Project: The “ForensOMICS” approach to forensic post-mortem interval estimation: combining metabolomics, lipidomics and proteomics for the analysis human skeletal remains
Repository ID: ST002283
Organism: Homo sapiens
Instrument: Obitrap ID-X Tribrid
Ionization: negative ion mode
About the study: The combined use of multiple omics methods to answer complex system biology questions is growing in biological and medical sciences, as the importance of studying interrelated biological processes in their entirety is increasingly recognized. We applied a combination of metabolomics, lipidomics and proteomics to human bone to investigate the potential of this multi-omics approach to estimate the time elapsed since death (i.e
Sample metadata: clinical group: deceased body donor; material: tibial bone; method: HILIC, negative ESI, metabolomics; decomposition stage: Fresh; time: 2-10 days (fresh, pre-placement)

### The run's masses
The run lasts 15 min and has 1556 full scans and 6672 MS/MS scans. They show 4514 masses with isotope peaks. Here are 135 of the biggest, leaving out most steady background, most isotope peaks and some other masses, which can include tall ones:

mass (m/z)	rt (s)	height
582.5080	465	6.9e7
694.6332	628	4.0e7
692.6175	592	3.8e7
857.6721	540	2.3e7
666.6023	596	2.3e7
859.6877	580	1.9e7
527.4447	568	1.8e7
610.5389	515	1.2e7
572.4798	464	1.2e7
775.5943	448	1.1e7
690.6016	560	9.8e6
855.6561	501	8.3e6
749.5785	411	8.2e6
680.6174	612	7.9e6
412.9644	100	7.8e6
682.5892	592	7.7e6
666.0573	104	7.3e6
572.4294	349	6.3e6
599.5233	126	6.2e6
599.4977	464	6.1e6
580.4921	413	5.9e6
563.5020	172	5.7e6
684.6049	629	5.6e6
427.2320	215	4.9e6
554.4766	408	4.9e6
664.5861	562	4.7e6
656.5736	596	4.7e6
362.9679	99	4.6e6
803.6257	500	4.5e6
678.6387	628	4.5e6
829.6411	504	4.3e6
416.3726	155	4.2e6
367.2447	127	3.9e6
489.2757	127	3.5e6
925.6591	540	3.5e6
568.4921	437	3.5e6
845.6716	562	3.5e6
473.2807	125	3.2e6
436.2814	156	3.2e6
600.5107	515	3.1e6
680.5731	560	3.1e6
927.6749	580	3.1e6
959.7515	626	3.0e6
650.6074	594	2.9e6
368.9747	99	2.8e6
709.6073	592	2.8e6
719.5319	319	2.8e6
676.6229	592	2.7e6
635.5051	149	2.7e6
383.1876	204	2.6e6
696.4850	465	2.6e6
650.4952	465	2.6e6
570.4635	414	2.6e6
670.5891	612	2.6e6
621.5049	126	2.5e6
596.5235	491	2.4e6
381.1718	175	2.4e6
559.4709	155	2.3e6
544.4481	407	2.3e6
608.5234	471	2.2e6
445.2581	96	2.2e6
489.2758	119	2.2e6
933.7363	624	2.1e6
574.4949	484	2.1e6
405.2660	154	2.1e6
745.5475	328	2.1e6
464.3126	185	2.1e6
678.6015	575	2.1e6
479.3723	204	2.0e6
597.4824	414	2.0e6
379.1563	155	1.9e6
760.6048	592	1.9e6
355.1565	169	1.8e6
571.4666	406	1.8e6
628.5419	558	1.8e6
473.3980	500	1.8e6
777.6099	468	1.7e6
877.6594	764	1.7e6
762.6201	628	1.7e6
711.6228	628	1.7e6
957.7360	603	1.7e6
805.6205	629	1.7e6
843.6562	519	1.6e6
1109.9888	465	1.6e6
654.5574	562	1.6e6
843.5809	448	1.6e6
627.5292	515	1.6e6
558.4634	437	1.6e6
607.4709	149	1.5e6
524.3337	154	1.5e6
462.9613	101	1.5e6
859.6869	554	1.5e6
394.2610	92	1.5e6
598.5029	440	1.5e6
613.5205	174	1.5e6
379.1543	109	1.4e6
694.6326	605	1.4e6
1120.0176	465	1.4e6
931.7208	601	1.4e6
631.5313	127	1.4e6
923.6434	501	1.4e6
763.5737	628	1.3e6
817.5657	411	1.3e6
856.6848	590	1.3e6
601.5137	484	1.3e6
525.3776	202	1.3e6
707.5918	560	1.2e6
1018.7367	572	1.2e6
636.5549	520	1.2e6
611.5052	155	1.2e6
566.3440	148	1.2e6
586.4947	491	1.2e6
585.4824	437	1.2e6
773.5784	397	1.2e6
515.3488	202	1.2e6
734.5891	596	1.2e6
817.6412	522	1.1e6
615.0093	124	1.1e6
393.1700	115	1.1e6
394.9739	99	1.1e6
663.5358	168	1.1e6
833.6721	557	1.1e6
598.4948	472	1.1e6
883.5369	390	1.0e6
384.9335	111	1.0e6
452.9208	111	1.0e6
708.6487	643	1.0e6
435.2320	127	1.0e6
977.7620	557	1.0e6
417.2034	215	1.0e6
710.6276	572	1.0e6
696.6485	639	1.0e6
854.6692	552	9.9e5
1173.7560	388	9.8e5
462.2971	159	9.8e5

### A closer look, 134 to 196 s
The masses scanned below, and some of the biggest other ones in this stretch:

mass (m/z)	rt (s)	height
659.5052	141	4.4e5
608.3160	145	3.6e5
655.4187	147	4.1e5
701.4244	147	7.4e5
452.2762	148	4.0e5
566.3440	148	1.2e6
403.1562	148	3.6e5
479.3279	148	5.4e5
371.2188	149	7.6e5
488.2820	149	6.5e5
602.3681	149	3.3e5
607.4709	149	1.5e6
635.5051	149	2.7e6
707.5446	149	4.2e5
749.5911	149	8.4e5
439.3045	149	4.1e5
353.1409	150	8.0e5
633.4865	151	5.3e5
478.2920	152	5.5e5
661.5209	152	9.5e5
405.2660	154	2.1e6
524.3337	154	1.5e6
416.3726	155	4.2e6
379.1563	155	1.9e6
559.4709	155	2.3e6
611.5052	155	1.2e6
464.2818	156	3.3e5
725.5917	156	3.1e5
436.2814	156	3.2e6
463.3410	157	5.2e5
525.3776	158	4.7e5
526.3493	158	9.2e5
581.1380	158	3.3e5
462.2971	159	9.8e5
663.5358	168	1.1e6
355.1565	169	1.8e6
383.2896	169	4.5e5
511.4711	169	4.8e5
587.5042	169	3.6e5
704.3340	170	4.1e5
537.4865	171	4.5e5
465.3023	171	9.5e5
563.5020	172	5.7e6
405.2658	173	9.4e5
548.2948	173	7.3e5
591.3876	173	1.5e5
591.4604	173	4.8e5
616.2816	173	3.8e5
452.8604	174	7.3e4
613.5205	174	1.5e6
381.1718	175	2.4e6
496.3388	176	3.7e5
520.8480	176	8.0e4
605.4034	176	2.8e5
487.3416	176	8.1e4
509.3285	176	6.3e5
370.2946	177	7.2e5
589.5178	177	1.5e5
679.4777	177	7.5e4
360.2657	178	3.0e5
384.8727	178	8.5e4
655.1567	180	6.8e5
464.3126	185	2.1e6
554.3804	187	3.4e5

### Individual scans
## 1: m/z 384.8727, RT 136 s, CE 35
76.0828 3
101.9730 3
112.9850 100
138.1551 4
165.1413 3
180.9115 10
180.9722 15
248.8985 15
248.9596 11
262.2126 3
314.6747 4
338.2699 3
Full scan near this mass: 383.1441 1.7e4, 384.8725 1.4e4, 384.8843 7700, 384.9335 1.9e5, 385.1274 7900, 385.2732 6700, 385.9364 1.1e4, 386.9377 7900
Likely inorganic or metal-containing ion. Confidence 0.80. The spectrum may be mixed.

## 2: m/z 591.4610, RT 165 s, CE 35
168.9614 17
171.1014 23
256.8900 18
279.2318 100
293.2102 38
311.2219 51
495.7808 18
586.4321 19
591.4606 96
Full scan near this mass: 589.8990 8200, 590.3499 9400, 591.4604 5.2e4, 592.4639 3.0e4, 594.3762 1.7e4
Ion formula probably C36H63O6-. Confidence 0.71.

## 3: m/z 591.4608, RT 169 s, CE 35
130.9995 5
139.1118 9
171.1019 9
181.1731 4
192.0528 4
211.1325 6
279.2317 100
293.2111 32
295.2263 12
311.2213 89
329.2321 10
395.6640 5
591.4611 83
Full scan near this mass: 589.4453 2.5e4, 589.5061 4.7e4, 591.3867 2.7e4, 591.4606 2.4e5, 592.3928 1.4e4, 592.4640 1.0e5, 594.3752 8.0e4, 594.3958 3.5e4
Composition C36H63O6-; not identified further. Confidence 1.00. Class: Fatty Acyls.

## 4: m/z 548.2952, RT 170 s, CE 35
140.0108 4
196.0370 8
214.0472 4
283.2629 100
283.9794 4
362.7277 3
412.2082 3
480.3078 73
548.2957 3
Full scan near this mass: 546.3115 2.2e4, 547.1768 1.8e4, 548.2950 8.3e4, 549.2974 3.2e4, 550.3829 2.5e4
A weak lead: LPE 18:0, C23H48NO7P, [M-H+HCOONa]-. Another ion of the same compound would help confirm this. Confidence 0.70.

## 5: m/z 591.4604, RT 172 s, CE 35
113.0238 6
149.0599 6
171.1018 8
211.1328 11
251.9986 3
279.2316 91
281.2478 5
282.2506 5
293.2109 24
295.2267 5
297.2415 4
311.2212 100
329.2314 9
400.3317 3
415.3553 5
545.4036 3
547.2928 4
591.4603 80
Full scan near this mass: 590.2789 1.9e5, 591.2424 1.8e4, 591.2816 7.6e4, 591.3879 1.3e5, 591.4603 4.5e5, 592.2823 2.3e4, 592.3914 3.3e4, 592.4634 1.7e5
Composition C36H63O6-; not identified further. Confidence 1.00. Class: Fatty Acyls.

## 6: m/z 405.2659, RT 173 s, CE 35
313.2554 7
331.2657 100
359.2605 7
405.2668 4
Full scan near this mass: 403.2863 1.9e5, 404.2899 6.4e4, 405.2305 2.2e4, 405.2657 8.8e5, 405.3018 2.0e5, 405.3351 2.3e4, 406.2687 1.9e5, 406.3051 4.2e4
Precursor loses C2H2O3 to 331.2657. Formula candidates: C24H37O5- 0.74; C21H41O5S- 0.09.

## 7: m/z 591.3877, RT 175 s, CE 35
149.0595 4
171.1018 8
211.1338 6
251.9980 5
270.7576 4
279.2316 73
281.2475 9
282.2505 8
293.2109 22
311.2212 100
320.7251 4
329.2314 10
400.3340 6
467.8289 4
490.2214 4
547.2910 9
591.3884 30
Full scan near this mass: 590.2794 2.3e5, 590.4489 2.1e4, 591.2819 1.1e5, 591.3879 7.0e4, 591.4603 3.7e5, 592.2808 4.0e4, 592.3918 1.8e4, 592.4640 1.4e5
Ion C34H55O8-, likely [M-H]- of C34H56O8; structure open. This scan alone may not settle the call. Confidence 0.74. The spectrum may be mixed.

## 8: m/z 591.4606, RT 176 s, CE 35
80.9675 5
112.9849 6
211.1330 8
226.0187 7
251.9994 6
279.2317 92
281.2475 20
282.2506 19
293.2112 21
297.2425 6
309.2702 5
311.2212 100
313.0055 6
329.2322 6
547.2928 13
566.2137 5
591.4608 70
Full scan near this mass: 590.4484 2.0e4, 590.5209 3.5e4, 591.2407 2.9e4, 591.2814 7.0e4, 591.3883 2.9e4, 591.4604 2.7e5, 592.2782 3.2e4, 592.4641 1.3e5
Composition C36H63O6-; not identified further. Confidence 1.00. Class: Fatty Acyls.

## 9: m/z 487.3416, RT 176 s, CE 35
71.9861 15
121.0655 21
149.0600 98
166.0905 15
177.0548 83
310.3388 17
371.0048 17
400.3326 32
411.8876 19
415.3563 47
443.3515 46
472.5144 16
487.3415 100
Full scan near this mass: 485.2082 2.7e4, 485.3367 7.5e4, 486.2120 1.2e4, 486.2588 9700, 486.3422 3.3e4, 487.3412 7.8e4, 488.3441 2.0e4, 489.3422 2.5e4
Ion C30H47O5-, likely [M-H]- of C30H48O5; structure open. Confidence 0.96.

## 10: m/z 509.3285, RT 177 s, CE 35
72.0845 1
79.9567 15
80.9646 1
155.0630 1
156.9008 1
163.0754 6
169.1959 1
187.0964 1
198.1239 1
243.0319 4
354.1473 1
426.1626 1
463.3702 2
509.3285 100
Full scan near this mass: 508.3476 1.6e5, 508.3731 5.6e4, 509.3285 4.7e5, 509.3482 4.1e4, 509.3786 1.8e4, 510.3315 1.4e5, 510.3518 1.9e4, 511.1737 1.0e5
Ion C29H49O5S-, likely [M-H]- of C29H50O5S; structure open. Confidence 0.95. Class: Prenol lipids.
Chance of each structure for C29H50O5S [M-H]-: Cc1c(C)c2c(c(C)c1OS(=O)(=O)O)CCC(C)(CCCC(C)CCCC(C)CCCC(C)C)O2 (in silico), p=0.18; CCCC(CS(=O)(=O)O)Oc1c(C)c(C)c2c(c1C)CCC(C)(CCCC(C)CCCC(C)C)O2, p=0.05; other, p=0.77

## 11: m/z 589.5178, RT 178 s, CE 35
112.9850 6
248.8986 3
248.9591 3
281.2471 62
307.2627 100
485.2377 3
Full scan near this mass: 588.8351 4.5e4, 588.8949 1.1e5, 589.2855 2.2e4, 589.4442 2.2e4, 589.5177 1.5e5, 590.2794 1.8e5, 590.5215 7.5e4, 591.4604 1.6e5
Composition C38H69O4-; not identified further. Confidence 0.99. Class: Fatty Acyls.

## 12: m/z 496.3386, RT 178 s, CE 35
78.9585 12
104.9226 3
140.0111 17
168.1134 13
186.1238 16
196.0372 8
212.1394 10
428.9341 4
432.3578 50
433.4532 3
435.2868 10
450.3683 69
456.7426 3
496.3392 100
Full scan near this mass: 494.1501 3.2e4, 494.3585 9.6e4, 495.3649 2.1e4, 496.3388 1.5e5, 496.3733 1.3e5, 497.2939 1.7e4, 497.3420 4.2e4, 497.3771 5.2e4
Ion C24H51NO7P-, likely [M-H]- of C24H52NO7P; structure open.

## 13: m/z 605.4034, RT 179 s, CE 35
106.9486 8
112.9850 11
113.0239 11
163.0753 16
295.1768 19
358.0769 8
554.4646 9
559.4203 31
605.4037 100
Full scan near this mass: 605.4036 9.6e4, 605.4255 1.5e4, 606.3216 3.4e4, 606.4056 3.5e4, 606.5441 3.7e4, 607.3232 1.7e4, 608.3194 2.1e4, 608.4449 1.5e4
Ion formula probably C35H57O8-. This scan alone may not settle the call.

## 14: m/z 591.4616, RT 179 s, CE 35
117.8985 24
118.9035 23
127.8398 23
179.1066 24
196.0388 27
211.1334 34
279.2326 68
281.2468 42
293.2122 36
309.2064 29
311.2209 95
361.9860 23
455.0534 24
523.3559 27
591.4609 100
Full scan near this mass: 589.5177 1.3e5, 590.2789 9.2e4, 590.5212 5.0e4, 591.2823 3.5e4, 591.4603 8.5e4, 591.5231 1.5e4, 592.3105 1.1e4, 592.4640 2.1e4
[M-H]- of C36H64O6; probably CCCCCCCCC=CCCCCCCC(OC(=O)CCCCCCCC=CCCCCCCCC(=O)O)C(=O)O or a near isomer. Confidence 0.72.

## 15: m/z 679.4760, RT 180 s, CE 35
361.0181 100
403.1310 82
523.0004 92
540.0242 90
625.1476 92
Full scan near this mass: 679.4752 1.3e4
Composition C39H67O9-; not identified further. This scan alone may not settle the call. Much of the strong signal is not assigned to this ion.

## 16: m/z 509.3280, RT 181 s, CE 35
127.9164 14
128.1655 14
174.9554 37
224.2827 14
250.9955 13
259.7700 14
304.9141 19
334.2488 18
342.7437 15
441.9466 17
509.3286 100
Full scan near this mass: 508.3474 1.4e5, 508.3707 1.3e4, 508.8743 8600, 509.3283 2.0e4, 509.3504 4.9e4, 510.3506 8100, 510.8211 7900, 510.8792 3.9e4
Composition C29H49O5S-; not identified further. This scan alone may not settle the call. Much of the strong signal is not assigned to this ion. The spectrum may be mixed.

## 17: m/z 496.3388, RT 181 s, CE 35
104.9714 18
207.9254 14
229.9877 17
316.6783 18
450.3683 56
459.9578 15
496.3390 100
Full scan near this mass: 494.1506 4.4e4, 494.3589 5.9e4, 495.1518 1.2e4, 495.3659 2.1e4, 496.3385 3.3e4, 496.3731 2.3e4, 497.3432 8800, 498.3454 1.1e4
Ion formula probably C24H51NO7P-. This scan alone may not settle the call. Much of the strong signal is not assigned to this ion.

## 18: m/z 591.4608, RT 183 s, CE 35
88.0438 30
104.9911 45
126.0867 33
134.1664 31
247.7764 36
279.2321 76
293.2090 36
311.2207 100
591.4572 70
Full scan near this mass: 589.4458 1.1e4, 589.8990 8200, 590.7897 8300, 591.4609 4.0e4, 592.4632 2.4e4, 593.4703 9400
Ion formula probably C36H63O6-. This scan alone may not settle the call. Confidence 0.80.

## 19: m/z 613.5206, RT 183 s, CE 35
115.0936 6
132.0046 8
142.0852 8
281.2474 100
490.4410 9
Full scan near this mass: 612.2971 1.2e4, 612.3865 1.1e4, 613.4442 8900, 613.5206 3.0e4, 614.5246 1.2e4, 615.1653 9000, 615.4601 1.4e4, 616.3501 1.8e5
Ion formula probably C40H69O4-. Confidence 0.64.

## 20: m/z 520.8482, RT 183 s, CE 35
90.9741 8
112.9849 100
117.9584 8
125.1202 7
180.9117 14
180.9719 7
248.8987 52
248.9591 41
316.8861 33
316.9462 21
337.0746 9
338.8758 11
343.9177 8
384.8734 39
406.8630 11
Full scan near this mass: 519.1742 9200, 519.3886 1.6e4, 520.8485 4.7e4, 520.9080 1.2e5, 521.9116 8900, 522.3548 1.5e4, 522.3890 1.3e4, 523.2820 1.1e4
Likely inorganic or metal-containing ion. Confidence 0.80. The spectrum may be mixed.

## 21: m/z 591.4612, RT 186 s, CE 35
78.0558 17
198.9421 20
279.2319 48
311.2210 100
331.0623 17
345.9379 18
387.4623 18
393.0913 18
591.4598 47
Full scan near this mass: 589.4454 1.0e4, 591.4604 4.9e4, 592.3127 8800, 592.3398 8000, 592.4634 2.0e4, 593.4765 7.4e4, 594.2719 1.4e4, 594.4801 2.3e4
Ion formula probably C36H63O6-. Confidence 0.65.

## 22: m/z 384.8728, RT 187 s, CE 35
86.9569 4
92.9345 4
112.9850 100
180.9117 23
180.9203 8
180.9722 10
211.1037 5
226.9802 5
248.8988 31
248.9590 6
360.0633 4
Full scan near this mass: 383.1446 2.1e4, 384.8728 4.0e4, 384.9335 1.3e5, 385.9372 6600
Likely inorganic or metal-containing ion. Confidence 0.80. The spectrum may be mixed.

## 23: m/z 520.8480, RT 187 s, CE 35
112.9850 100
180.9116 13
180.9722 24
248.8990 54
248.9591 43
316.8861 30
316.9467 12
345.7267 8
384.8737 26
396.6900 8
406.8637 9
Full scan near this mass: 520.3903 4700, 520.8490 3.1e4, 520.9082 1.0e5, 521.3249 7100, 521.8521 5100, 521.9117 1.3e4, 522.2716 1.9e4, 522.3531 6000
Likely inorganic or metal-containing ion. Confidence 0.80. The spectrum may be mixed.

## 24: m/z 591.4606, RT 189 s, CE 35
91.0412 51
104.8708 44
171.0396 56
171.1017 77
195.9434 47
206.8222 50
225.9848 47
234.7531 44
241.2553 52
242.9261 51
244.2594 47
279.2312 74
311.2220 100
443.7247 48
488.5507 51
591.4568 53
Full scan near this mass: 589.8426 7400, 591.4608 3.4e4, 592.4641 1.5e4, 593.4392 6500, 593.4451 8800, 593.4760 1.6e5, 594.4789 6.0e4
Ion formula probably C36H63O6-. This scan alone may not settle the call. Much of the strong signal is not assigned to this ion.

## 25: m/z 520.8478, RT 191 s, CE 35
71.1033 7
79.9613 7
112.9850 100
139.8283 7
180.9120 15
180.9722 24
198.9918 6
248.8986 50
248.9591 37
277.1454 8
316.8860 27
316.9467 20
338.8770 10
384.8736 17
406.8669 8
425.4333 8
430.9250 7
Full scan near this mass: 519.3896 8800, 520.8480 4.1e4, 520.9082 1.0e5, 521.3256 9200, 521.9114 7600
Likely inorganic or metal-containing ion. Confidence 0.80. The spectrum may be mixed.

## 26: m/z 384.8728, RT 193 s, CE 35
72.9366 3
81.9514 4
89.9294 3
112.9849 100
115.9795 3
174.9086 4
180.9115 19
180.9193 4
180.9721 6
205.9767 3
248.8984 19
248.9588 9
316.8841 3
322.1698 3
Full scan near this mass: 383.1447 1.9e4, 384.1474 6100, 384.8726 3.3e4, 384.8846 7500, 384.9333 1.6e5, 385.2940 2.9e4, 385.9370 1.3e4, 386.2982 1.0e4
Likely inorganic or metal-containing ion. Confidence 0.80. The spectrum may be mixed.

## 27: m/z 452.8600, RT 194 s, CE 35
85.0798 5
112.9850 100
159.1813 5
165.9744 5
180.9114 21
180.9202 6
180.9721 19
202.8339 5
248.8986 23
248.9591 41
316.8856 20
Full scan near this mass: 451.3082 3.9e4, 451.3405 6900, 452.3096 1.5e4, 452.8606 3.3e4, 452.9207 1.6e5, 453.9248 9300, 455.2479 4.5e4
Likely inorganic or metal-containing ion. Confidence 0.80. The spectrum may be mixed.

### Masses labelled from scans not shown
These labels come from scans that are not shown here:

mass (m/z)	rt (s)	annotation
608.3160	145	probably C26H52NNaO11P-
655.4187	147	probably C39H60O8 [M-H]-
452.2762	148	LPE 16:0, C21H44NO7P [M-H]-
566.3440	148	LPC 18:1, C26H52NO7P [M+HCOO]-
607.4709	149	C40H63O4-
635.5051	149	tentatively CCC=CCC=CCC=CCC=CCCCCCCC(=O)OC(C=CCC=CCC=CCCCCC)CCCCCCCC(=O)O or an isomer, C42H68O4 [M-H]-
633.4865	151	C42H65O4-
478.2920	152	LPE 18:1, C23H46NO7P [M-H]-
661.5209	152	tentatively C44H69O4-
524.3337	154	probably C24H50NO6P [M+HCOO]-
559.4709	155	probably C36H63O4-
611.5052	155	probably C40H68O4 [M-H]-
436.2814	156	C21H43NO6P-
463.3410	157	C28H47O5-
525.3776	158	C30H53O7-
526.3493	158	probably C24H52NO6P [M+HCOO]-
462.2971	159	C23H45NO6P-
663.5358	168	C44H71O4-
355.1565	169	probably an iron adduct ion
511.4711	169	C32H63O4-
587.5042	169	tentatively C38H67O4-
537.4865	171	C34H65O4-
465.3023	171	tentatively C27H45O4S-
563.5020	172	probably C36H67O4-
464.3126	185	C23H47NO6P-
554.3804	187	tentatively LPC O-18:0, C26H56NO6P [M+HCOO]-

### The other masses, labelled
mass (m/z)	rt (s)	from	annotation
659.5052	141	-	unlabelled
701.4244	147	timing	probably [M+HCOO]- of the molecule that gives 655.4187 (C39H60O8)
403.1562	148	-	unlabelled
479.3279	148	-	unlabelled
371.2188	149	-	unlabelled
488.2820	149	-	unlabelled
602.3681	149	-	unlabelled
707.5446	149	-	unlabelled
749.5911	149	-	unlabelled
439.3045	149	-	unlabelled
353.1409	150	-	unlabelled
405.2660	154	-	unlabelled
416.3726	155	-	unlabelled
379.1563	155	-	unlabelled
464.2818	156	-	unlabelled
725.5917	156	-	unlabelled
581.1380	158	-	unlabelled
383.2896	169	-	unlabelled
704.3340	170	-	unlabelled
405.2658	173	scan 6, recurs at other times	unlabelled (perhaps background, or a peak's tail)
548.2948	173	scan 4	tentatively LPE 18:0, C23H48NO7P [M-H+HCOONa]-
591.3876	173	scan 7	probably C34H56O8 [M-H]- (the spectrum may be mixed)
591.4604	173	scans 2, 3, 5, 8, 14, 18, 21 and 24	likely CCCCCCCCC=CCCCCCCC(OC(=O)CCCCCCCC=CCCCCCCCC(=O)O)C(=O)O or an isomer, C36H64O6 [M-H]-
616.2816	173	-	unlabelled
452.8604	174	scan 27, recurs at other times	probably an inorganic or metal-containing ion (perhaps background, or a peak's tail)
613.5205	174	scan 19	tentatively C40H69O4-
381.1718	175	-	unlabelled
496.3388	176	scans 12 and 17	probably C24H52NO7P [M-H]-
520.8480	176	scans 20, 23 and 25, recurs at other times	probably an inorganic or metal-containing ion (perhaps background, or a peak's tail)
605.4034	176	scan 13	tentatively C35H57O8-
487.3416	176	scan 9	probably C30H48O5 [M-H]-
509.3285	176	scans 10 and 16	probably C29H50O5S [M-H]-
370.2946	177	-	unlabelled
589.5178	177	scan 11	C38H69O4-
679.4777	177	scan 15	probably C39H67O9- (the spectrum may be mixed)
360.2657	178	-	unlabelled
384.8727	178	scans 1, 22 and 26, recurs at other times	probably an inorganic or metal-containing ion (perhaps background, or a peak's tail)
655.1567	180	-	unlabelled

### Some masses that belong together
- At 147 s, 2 masses probably come from one molecule, C39H60O8: 655.4187 [M-H]- and 701.4244 [M+HCOO]-.